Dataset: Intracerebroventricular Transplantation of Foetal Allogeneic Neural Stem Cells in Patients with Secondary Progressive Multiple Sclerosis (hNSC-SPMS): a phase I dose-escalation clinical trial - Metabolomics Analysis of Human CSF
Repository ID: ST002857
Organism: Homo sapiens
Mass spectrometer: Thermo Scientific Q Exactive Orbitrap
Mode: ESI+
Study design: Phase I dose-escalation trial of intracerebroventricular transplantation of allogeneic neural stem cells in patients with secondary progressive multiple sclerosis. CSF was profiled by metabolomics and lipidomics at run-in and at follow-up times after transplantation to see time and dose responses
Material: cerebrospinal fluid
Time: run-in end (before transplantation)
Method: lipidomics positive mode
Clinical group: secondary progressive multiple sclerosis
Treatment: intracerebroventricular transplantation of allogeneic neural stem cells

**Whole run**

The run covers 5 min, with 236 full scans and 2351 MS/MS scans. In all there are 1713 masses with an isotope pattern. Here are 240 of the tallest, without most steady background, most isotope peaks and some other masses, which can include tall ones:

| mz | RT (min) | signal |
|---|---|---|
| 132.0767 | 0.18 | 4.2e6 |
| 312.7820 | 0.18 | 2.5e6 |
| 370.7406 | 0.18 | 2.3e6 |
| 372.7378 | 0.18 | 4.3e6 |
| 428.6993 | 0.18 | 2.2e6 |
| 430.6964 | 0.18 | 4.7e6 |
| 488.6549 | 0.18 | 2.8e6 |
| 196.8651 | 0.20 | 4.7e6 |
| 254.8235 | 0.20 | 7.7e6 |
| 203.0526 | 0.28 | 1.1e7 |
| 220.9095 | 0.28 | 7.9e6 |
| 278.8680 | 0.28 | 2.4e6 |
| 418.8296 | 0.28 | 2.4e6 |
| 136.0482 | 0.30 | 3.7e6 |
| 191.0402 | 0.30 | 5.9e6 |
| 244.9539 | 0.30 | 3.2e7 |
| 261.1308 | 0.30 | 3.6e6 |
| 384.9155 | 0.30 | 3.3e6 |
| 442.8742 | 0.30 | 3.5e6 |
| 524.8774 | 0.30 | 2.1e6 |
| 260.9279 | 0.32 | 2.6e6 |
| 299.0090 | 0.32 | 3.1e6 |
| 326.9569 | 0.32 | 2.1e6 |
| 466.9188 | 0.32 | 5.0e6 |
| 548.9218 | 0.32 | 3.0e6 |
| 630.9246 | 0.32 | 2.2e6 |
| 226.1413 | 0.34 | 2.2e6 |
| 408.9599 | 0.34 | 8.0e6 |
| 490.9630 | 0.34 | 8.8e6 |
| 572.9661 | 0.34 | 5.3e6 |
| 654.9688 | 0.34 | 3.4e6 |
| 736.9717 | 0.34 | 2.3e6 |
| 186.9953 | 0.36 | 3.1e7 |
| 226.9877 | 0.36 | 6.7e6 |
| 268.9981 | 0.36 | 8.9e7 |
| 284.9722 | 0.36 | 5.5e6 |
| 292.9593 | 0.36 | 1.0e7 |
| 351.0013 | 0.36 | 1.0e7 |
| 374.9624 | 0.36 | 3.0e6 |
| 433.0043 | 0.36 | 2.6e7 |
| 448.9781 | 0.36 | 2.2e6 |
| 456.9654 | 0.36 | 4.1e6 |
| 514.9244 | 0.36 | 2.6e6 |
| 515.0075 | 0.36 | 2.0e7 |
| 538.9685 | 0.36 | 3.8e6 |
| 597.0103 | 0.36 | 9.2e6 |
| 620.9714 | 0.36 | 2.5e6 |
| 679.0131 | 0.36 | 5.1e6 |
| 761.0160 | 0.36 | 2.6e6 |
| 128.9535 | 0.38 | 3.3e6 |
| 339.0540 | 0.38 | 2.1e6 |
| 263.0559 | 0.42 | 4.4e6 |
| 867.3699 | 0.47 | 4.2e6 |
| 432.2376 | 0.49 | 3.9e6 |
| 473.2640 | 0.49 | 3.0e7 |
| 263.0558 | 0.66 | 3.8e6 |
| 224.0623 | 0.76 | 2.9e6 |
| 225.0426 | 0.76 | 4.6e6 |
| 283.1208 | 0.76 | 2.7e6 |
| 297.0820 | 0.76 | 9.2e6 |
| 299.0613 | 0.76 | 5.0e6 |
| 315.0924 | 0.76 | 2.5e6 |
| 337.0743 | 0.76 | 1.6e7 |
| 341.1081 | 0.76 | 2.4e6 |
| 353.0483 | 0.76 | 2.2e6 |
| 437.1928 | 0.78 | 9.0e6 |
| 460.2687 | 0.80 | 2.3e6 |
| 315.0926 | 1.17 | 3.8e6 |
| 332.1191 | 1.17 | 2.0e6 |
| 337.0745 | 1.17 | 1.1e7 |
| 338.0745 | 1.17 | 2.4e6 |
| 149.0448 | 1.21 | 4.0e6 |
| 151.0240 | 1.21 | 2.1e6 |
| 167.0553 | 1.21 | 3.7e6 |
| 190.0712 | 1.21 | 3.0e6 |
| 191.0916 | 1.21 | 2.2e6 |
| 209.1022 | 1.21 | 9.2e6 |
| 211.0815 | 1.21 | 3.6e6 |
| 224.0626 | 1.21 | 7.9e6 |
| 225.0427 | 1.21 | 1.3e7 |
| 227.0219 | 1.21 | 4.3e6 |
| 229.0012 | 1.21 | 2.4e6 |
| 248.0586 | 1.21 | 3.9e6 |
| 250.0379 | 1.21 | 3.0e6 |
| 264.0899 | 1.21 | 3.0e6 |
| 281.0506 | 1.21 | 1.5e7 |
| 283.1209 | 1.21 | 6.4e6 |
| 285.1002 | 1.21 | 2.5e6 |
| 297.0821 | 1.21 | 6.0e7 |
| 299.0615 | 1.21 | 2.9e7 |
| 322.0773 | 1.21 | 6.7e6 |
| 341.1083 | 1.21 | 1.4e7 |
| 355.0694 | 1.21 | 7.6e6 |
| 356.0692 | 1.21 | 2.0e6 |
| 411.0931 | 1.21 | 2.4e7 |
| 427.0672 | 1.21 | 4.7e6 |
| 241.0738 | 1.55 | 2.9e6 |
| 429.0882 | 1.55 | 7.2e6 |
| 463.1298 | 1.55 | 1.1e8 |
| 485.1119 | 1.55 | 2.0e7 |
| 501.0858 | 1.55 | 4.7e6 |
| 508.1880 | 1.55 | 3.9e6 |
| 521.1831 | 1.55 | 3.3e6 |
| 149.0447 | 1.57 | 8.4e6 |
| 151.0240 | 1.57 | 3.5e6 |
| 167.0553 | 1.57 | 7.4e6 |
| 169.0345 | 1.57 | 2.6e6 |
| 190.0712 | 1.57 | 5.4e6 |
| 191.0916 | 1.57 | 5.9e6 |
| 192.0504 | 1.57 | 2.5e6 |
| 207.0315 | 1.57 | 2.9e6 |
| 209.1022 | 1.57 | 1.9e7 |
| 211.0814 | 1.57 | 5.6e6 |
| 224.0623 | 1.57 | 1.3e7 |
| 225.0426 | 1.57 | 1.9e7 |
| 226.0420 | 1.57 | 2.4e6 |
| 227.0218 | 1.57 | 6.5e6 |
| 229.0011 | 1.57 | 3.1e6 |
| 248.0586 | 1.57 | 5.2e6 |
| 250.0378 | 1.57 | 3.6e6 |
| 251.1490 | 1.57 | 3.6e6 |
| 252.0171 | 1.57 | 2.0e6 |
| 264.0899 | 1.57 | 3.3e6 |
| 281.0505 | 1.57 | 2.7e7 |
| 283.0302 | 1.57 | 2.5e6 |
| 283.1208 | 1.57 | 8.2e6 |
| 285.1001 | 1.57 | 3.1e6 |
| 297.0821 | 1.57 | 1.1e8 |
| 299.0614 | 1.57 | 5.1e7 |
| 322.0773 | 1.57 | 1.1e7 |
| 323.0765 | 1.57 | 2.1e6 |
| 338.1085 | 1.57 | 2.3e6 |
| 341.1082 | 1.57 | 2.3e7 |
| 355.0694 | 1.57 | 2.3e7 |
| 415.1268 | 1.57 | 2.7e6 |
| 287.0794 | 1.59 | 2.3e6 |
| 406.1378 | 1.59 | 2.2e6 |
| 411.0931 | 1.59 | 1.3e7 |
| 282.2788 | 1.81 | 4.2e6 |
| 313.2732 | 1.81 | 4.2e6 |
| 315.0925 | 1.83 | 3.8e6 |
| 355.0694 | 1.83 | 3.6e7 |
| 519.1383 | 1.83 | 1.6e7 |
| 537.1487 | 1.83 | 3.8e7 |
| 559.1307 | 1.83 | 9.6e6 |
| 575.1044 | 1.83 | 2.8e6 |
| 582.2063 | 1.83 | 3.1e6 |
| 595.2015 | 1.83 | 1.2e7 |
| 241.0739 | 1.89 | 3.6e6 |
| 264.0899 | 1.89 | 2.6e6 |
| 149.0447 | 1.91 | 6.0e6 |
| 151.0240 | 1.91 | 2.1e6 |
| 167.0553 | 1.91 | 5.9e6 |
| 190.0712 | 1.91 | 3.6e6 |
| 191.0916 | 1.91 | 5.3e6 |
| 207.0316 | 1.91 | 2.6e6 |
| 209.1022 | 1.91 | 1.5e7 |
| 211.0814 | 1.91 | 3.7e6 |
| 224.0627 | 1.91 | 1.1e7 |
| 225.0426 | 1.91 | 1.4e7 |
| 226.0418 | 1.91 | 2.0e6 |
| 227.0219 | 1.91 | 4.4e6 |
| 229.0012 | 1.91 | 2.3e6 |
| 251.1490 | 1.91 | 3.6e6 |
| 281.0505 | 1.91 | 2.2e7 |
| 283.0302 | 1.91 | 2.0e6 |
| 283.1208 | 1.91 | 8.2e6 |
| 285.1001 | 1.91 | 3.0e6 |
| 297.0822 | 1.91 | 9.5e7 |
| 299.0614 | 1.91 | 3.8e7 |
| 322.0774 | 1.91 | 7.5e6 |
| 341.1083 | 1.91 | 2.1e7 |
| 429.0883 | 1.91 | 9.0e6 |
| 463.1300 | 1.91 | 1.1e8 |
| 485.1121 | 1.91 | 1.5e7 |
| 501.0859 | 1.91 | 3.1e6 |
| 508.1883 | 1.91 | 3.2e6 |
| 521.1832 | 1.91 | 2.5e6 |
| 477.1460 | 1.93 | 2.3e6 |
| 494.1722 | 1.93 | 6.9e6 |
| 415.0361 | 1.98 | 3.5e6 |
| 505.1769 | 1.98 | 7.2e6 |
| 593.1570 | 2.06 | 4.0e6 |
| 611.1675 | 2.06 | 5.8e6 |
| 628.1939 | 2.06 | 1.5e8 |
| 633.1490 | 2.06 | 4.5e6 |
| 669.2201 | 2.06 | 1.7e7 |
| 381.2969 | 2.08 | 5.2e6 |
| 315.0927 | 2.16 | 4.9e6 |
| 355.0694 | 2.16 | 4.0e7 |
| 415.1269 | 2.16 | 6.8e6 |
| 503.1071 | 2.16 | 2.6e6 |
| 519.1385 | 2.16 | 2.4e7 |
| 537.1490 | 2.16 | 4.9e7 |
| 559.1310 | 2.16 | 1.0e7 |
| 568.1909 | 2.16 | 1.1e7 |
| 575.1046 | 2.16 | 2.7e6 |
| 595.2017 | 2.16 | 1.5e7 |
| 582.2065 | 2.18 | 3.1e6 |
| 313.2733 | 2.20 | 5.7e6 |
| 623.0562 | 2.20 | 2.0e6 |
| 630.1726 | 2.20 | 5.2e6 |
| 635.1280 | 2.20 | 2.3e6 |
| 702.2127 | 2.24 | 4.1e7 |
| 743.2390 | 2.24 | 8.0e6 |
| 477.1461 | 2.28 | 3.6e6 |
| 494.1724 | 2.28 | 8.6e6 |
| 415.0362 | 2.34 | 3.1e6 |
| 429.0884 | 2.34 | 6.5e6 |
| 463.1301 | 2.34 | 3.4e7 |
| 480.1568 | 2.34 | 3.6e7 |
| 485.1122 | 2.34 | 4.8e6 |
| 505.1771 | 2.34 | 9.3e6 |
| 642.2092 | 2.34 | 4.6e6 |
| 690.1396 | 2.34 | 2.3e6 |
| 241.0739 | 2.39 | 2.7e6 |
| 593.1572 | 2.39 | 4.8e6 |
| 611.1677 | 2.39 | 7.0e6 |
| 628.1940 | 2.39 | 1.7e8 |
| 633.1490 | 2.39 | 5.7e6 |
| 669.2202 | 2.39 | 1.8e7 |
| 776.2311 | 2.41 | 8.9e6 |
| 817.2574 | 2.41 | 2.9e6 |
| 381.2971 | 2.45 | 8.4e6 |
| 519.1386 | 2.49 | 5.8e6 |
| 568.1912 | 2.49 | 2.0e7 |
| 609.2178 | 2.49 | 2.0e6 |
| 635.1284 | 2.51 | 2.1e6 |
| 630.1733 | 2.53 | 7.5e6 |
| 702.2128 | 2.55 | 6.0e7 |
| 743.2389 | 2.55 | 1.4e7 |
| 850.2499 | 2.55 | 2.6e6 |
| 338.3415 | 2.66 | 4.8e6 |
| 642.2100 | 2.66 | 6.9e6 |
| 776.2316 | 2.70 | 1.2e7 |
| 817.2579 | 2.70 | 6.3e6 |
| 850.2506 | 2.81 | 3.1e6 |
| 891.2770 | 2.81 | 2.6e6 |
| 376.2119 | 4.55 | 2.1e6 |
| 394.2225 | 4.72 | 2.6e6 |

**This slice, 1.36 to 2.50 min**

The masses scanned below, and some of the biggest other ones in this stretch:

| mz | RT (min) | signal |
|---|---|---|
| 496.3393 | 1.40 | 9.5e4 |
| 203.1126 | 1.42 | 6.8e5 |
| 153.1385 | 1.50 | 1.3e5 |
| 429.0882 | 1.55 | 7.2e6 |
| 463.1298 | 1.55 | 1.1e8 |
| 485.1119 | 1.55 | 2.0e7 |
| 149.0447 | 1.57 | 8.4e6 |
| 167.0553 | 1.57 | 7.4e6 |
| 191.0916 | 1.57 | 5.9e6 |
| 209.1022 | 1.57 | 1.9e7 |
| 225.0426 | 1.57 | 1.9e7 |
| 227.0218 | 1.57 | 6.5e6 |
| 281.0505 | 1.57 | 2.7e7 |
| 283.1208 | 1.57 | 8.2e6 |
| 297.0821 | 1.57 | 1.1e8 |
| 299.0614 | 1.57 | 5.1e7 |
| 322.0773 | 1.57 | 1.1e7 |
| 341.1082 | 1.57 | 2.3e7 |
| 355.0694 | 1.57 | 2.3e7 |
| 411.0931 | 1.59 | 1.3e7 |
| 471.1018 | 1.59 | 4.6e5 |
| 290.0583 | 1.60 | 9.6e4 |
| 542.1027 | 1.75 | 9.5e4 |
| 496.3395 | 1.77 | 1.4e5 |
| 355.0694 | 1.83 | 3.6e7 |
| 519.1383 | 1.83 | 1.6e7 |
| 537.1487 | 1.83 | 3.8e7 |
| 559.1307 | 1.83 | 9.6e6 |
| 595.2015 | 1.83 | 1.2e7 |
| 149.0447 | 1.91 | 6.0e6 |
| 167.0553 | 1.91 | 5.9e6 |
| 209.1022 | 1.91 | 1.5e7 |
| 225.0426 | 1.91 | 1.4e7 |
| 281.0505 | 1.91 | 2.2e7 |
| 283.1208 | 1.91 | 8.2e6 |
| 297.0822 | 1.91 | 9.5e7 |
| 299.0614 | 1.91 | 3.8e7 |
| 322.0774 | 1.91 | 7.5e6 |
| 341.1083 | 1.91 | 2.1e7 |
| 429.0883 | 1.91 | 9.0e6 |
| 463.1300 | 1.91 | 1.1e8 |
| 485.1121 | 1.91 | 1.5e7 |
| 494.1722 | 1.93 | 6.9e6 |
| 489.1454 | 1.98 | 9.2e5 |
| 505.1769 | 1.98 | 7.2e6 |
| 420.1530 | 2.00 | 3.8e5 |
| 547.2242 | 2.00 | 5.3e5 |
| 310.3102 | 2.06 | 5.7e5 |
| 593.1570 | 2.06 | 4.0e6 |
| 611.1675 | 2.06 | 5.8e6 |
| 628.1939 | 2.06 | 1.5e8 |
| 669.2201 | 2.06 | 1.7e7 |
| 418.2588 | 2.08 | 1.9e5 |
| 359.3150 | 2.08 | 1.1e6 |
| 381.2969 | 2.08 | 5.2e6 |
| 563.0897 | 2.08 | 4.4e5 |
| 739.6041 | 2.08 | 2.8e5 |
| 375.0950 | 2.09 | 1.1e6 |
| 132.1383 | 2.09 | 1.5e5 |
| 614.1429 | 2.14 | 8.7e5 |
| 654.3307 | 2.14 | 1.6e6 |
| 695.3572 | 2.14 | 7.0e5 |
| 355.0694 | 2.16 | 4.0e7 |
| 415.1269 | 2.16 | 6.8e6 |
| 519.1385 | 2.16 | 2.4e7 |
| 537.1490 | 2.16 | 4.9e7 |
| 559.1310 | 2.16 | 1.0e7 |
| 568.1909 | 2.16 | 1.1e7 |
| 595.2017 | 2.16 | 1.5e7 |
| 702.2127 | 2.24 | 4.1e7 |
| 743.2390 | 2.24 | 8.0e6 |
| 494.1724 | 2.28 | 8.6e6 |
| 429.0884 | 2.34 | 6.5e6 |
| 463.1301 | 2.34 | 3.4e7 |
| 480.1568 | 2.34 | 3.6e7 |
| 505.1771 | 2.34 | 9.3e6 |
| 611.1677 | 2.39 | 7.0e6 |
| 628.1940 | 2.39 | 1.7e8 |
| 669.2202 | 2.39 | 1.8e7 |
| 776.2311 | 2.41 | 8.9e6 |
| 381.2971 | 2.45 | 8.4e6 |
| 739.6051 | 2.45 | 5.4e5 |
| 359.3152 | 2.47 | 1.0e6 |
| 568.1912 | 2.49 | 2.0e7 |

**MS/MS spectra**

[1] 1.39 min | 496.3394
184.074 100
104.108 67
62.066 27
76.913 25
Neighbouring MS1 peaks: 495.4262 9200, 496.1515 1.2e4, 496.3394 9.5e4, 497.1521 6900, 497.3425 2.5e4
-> The ion is C24H51NO7P+. (p = 1.00).
Peaks:
m/z 104.108 C5H14NO+
m/z 184.074 C5H15NO4P+

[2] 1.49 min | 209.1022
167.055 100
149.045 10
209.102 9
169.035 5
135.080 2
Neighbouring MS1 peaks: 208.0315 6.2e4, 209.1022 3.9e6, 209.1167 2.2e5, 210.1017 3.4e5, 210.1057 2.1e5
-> Best ion formula, uncertain: C8H17O6+. (p = 0.56).
Structure candidates for C8H16O6 [M+H]+, most likely first:
propan-2-yl (2S,3R,4R)-2,3,4,5-tetrahydroxypentanoate, CC(C)OC(=O)C(O)C(O)C(O)CO (0.19)
none of these (0.81)
Peaks:
m/z 149.045 C5H9O5+ (loss of C3H8O)
m/z 167.055 C5H11O6+ (loss of C3H6)
m/z 209.102 C8H17O6+ (precursor)

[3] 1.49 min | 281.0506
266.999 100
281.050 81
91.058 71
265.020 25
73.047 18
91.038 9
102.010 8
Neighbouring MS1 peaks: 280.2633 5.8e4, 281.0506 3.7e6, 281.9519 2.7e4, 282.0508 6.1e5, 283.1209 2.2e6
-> Likely siloxane background ion. (p = 0.95)

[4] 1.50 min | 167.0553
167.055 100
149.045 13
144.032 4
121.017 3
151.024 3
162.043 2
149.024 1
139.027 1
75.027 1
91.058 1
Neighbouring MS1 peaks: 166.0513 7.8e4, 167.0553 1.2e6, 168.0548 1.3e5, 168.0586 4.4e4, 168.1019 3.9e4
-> Comes out with scan 2, whose fragments include this mass, so it may be a piece broken off in the ion source. From this scan alone: [M+H]+ of C5H10O6; best candidate, uncertain: Xylonic acid, O=C(O)C(O)C(O)C(O)CO. (p = 0.70).
Structure candidates for C5H10O6 [M+H]+, most likely first:
Xylonic acid, O=C(O)C(O)C(O)C(O)CO (0.70)
none of these (0.30)
Peaks:
m/z 149.045 C5H9O5+ (loss of H2O)
m/z 151.024 C4H7O6+ (loss of CH4)
m/z 167.055 C5H11O6+ (precursor)

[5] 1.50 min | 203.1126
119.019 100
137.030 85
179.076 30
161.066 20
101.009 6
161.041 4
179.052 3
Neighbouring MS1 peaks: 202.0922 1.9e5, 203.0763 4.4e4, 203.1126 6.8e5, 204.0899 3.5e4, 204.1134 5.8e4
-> Reads as magnesium adduct ion (MgC8H19O4+). (p = 0.80)

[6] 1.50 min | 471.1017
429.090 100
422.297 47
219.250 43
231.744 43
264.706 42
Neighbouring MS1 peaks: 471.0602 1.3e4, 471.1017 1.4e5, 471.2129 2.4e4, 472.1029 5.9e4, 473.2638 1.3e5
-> Likely siloxane background ion. This scan alone may not settle the call. (p = 0.93)

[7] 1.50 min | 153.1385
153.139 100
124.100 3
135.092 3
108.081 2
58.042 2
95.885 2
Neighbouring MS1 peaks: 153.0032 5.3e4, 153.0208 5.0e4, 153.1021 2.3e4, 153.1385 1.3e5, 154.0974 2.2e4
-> Best ion formula, uncertain: C9H17N2+. The spectrum may be mixed.

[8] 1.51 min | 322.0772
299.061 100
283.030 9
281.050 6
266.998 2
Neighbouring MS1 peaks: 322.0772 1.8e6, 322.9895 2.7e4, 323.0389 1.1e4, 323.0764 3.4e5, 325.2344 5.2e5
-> Likely siloxane background ion. (p = 0.95)

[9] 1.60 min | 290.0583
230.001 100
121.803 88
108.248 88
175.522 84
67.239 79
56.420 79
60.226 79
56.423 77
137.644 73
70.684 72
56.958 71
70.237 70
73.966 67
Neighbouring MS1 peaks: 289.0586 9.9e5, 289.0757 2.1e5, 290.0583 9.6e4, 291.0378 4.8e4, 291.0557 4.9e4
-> Best ion formula, uncertain: C15H13ClNO3+. Some main peaks are unassigned, so the spectrum may be mixed.

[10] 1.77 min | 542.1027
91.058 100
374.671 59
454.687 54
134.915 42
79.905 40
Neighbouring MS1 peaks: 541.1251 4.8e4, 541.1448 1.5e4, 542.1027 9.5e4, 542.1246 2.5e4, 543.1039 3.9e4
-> Likely inorganic or metal-containing ion. (p = 0.65)

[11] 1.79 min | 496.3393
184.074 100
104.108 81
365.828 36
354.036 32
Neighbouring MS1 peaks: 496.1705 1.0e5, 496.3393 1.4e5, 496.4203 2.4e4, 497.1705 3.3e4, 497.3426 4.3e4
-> The ion is C24H51NO7P+. (p = 0.93).
Peaks:
m/z 104.108 C5H14NO+
m/z 184.074 C5H15NO4P+

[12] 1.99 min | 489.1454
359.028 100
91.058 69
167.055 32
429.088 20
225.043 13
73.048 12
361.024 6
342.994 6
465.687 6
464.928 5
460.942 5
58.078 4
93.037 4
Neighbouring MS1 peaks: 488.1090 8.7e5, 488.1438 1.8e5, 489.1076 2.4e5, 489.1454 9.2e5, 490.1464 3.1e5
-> Likely siloxane background ion. (p = 0.95)

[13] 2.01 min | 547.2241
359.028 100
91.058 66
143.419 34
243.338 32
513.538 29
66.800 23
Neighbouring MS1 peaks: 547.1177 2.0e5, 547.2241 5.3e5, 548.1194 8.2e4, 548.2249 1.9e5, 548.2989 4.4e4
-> Likely siloxane background ion. This scan alone may not settle the call. (p = 0.93)

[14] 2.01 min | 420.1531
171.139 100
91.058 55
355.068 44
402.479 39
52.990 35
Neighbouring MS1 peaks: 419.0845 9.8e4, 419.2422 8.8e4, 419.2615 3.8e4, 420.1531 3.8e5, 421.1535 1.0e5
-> Best ion formula, uncertain: C21H23N3NaO5+. This ion alone may not settle the call. Some main peaks are unassigned, so the spectrum may be mixed.

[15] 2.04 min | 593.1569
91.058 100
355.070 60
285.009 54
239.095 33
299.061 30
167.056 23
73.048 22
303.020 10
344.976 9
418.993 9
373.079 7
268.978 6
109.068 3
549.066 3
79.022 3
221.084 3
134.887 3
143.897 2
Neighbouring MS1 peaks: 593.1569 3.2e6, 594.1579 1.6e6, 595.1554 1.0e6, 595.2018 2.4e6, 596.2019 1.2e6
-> Likely siloxane background ion. (p = 0.95)

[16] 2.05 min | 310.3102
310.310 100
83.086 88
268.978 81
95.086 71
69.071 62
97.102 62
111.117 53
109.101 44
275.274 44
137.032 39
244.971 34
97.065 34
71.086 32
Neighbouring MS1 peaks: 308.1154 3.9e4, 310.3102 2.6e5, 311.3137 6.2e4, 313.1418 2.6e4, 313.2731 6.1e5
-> Best ion formula, uncertain: C20H40NO+. (p = 0.79).
Peaks:
m/z 69.071 C5H9+
m/z 71.086 C5H11+
m/z 83.086 C6H11+
m/z 95.086 C7H11+
m/z 97.065 C6H9O+
m/z 97.102 C7H13+
m/z 109.101 C8H13+
m/z 111.117 C8H15+ (loss of C12H25NO)
m/z 275.274 C20H35+ (loss of H2O + NH3)
m/z 310.310 C20H40NO+ (precursor)

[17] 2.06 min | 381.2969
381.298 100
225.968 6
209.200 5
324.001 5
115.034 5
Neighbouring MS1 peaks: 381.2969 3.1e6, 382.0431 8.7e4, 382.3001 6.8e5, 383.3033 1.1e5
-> The ion is C21H42NaO4+. This ion alone may not settle the call.

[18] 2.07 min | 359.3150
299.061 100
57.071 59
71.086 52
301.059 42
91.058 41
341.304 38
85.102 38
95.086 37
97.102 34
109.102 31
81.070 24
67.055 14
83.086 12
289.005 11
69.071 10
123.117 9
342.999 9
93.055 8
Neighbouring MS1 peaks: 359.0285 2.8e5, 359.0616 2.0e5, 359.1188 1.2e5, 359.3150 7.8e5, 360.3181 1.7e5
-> Comes out with scan 17, and together they fit one molecule, C21H42O4, as [M+Na]+ there and [M+H]+ here. That would make the ion C21H43O4+.
Peaks:
m/z 57.071 C4H9+
m/z 67.055 C5H7+
m/z 69.071 C5H9+
m/z 71.086 C5H11+
m/z 81.070 C6H9+
m/z 83.086 C6H11+
m/z 85.102 C6H13+
m/z 93.055 C3H9O3+
m/z 95.086 C7H11+
m/z 97.102 C7H13+
m/z 109.102 C8H13+
m/z 123.117 C9H15+
m/z 341.304 C21H41O3+ (loss of H2O)

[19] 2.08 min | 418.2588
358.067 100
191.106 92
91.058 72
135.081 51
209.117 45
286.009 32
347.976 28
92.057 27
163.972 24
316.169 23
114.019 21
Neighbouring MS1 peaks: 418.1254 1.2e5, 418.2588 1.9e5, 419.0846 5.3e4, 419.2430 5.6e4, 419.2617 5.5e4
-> Best ion formula, uncertain: C24H36NO5+. Some main peaks are unassigned, so the spectrum may be mixed.

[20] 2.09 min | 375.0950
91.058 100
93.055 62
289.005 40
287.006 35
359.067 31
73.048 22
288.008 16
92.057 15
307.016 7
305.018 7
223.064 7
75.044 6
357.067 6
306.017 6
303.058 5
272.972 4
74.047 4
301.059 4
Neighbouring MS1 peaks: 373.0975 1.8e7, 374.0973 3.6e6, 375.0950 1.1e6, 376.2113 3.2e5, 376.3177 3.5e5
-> Candidate ion formulas, none certain: C17H19N4O2S2+, score 0.20. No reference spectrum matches.

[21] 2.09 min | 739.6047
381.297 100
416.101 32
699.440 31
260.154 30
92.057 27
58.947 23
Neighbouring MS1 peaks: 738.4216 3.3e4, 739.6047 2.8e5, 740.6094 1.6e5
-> Elutes with scan 17, and together they fit one molecule, C21H42O4, as [M+Na]+ there and [2M+Na]+ here. That would make the ion C42H84NaO8+.
Peaks:
m/z 381.297 C21H42NaO4+

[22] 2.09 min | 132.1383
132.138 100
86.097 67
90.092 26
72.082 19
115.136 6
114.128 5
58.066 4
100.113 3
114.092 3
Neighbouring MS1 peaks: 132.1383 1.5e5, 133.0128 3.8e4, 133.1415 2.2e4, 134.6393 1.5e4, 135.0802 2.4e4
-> Ion C7H18NO+, likely [M+H]+ of C7H17NO; structure open. (p = 0.79).
Structure candidates for C7H17NO [M+H]+, most likely first:
N-methyl-N-propylpropan-1-amine oxide, CCC[N+](C)([O-])CCC (in silico) (0.13)
none of these (0.87)
Peaks:
m/z 58.066 C3H8N+ (loss of C4H10O)
m/z 72.082 C4H10N+ (loss of C3H8O)
m/z 86.097 C5H12N+ (loss of C2H6O)
m/z 90.092 C4H12NO+ (loss of C3H6)
m/z 100.113 C6H14N+ (loss of CH4O)
m/z 114.128 C7H16N+ (loss of H2O)
m/z 132.138 C7H18NO+ (precursor)

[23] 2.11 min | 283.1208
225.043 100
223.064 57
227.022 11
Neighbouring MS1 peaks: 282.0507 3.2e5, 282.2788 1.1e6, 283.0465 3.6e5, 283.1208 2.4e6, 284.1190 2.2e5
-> Likely siloxane background ion. (p = 0.95)

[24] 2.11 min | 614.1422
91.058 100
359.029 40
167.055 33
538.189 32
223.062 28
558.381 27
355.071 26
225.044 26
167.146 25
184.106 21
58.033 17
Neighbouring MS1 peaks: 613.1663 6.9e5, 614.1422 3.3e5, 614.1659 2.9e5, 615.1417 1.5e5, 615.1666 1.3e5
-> Likely siloxane background ion. This scan alone may not settle the call. (p = 0.93) The spectrum may be mixed.

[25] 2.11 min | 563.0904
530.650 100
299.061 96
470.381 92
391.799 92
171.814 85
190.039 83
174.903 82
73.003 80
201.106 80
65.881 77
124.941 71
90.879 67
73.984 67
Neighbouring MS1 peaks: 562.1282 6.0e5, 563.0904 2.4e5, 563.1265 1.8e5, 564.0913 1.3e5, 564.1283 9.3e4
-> Likely inorganic or metal-containing ion. (p = 0.65) The spectrum may be mixed.

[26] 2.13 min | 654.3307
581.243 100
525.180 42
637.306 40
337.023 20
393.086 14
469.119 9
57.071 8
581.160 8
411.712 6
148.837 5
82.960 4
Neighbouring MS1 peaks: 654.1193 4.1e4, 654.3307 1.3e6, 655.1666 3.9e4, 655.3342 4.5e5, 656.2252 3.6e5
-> [M+NH4]+ of C33H50O8P2; best candidate, uncertain: CC(C)(C)c1ccc(OP2(=O)OCC3(CO2)COP(=O)(Oc2ccc(C(C)(C)C)cc2C(C)(C)C)OC3)c(C(C)(C)C)c1. (p = 0.65). Likely class: Organic phosphoric acids and derivatives.
Structure candidates for C33H50O8P2 [M+NH4]+, most likely first:
CC(C)(C)c1ccc(OP2(=O)OCC3(CO2)COP(=O)(Oc2ccc(C(C)(C)C)cc2C(C)(C)C)OC3)c(C(C)(C)C)c1 (0.65)
none of these (0.35)
Peaks:
m/z 57.071 C4H9+
m/z 393.086 C15H23O8P2+
m/z 469.119 C21H27O8P2+ (loss of C12H27N)
m/z 525.180 C25H35O8P2+ (loss of C8H19N)
m/z 581.243 C29H43O8P2+ (loss of C4H11N)
m/z 637.306 C33H51O8P2+ (loss of NH3)

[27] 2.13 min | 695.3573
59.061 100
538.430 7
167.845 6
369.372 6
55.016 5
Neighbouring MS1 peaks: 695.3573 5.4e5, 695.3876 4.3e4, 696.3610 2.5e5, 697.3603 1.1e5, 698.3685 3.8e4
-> Best ion formula, uncertain: C35H57N2O8P2+. This ion alone may not settle the call. (p = 0.76).
Peaks:
m/z 59.061 C2H7N2+
m/z 369.372 C24H49O2+

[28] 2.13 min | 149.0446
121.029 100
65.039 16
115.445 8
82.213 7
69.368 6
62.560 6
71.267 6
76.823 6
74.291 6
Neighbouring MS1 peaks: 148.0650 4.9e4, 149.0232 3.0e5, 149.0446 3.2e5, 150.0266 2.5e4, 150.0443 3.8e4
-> Best ion formula, uncertain: C5H9O5+. This scan alone may not settle the call. The spectrum may be mixed.

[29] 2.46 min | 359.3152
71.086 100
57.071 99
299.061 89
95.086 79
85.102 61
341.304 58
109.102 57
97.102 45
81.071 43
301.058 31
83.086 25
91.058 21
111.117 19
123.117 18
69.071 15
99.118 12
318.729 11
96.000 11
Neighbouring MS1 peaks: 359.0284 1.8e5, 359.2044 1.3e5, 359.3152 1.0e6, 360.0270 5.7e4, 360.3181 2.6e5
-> A weak lead: MG 18:0, C21H42O4, [M+H]+. (p = 0.51).
Peaks:
m/z 57.071 C4H9+
m/z 69.071 C5H9+
m/z 71.086 C5H11+
m/z 81.071 C6H9+
m/z 83.086 C6H11+
m/z 85.102 C6H13+
m/z 95.086 C7H11+
m/z 97.102 C7H13+
m/z 99.118 C7H15+
m/z 109.102 C8H13+
m/z 111.117 C8H15+
m/z 123.117 C9H15+
m/z 341.304 C21H41O3+ (loss of H2O)

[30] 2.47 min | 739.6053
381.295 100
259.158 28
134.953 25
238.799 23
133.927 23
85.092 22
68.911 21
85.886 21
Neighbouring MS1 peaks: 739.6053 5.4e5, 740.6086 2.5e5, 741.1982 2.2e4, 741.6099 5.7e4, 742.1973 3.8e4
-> Comes out with scan 29, and the two masses fit one molecule, C21H42O4, as [M+H]+ there and [2M+Na]+ here. So this ion is probably C42H84NaO8+.

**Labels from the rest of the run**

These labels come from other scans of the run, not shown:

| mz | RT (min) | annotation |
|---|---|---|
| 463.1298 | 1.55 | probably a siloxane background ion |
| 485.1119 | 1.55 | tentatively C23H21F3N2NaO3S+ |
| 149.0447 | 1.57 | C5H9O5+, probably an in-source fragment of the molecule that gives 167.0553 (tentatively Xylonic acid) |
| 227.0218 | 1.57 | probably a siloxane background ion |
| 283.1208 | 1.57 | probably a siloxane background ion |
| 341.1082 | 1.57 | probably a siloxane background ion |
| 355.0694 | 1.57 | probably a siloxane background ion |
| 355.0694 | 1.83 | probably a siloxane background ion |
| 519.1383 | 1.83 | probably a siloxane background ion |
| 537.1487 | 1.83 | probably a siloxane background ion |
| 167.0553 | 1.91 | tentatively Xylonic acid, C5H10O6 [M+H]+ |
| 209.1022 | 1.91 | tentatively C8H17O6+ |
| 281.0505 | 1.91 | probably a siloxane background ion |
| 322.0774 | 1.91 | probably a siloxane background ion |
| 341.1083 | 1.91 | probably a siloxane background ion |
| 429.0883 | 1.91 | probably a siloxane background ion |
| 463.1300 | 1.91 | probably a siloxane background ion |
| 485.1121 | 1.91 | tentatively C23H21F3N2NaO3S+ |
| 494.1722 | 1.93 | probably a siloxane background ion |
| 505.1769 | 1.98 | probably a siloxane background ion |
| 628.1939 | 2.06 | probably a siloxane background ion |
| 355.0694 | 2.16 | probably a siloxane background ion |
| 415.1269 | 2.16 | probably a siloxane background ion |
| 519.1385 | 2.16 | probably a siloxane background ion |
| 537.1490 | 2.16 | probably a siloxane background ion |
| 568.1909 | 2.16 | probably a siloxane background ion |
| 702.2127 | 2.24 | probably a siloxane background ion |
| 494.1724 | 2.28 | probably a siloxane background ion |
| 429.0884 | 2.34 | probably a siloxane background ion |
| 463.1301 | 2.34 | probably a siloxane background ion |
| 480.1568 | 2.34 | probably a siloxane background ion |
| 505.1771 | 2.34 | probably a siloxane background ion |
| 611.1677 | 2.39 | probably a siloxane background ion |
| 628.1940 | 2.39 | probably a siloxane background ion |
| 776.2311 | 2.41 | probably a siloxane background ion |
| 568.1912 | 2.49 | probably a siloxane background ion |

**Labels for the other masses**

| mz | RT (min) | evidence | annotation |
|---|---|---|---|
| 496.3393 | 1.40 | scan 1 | C24H51NO7P+ |
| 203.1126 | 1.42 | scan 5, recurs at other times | probably a magnesium adduct ion (perhaps background, or a peak's tail) |
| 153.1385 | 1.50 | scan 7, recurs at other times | tentatively C9H17N2+ (the spectrum may be mixed) (perhaps background, or a peak's tail) |
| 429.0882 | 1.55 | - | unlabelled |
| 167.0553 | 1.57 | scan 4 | tentatively Xylonic acid, C5H10O6 [M+H]+ |
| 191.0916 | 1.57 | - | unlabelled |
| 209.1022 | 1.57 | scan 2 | tentatively C8H17O6+ |
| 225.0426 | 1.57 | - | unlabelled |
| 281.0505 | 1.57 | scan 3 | probably a siloxane background ion |
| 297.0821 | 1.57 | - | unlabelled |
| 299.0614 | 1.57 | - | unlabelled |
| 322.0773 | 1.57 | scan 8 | probably a siloxane background ion |
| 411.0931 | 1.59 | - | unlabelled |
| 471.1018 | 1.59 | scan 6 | probably a siloxane background ion |
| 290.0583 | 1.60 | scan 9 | tentatively C15H13ClNO3+ (the spectrum may be mixed) |
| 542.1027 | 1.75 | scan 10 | probably an inorganic or metal-containing ion |
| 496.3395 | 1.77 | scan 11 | C24H51NO7P+ |
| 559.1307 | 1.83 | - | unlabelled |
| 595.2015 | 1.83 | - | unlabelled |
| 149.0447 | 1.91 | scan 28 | tentatively C5H9O5+ (the spectrum may be mixed) |
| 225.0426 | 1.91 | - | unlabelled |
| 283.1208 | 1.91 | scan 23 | probably a siloxane background ion |
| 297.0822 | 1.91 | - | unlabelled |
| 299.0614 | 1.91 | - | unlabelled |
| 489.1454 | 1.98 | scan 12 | probably a siloxane background ion |
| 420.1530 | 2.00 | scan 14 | tentatively C21H23N3NaO5+ (the spectrum may be mixed) |
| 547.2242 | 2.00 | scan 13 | probably a siloxane background ion |
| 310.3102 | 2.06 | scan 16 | tentatively C20H40NO+ |
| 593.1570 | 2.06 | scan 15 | probably a siloxane background ion |
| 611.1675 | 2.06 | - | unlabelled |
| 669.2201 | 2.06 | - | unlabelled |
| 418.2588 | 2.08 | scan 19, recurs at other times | tentatively C24H36NO5+ (the spectrum may be mixed) (perhaps background, or a peak's tail) |
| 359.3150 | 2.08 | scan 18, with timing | probably [M+H]+ of the molecule that gives 739.6041 (C21H42O4) |
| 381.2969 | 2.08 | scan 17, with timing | probably [M+Na]+ of the molecule that gives 739.6041 (C21H42O4) |
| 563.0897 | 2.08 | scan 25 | probably an inorganic or metal-containing ion |
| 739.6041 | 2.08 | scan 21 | probably C21H42O4 [2M+Na]+ |
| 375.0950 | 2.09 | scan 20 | unlabelled |
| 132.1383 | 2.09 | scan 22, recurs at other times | probably C7H17NO [M+H]+ (perhaps background, or a peak's tail) |
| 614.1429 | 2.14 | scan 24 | probably a siloxane background ion |
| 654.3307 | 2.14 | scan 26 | tentatively CC(C)(C)c1ccc(OP2(=O)OCC3(CO2)COP(=O)(Oc2ccc(C(C)(C)C)cc2C(C)(C)C)OC3)c(C(C)(C)C)c1, C33H50O8P2 [M+NH4]+, usually a lab contaminant |
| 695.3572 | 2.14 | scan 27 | tentatively C35H57N2O8P2+ |
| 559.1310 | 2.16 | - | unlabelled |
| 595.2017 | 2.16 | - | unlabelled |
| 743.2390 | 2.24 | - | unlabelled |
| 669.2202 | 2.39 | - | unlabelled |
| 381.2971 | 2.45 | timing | probably [M+Na]+ of the molecule that gives 359.3152 (tentatively MG 18:0) |
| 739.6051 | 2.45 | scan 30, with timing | probably [2M+Na]+ of the molecule that gives 359.3152 (tentatively MG 18:0) |
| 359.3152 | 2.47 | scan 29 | tentatively MG 18:0, C21H42O4 [M+H]+ |

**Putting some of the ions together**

- At 1.57 min, 2 masses probably come from one molecule, tentatively Xylonic acid (C5H10O6): 167.0553 [M+H]+ and 149.0447 fragment.
- At 2.08 min, 3 masses probably come from one molecule, C21H42O4: 739.6041 [2M+Na]+, 359.3150 [M+H]+ and 381.2969 [M+Na]+.
- At 2.47 min, 3 masses probably come from one molecule, tentatively MG 18:0 (C21H42O4): 359.3152 [M+H]+, 381.2971 [M+Na]+ and 739.6051 [2M+Na]+.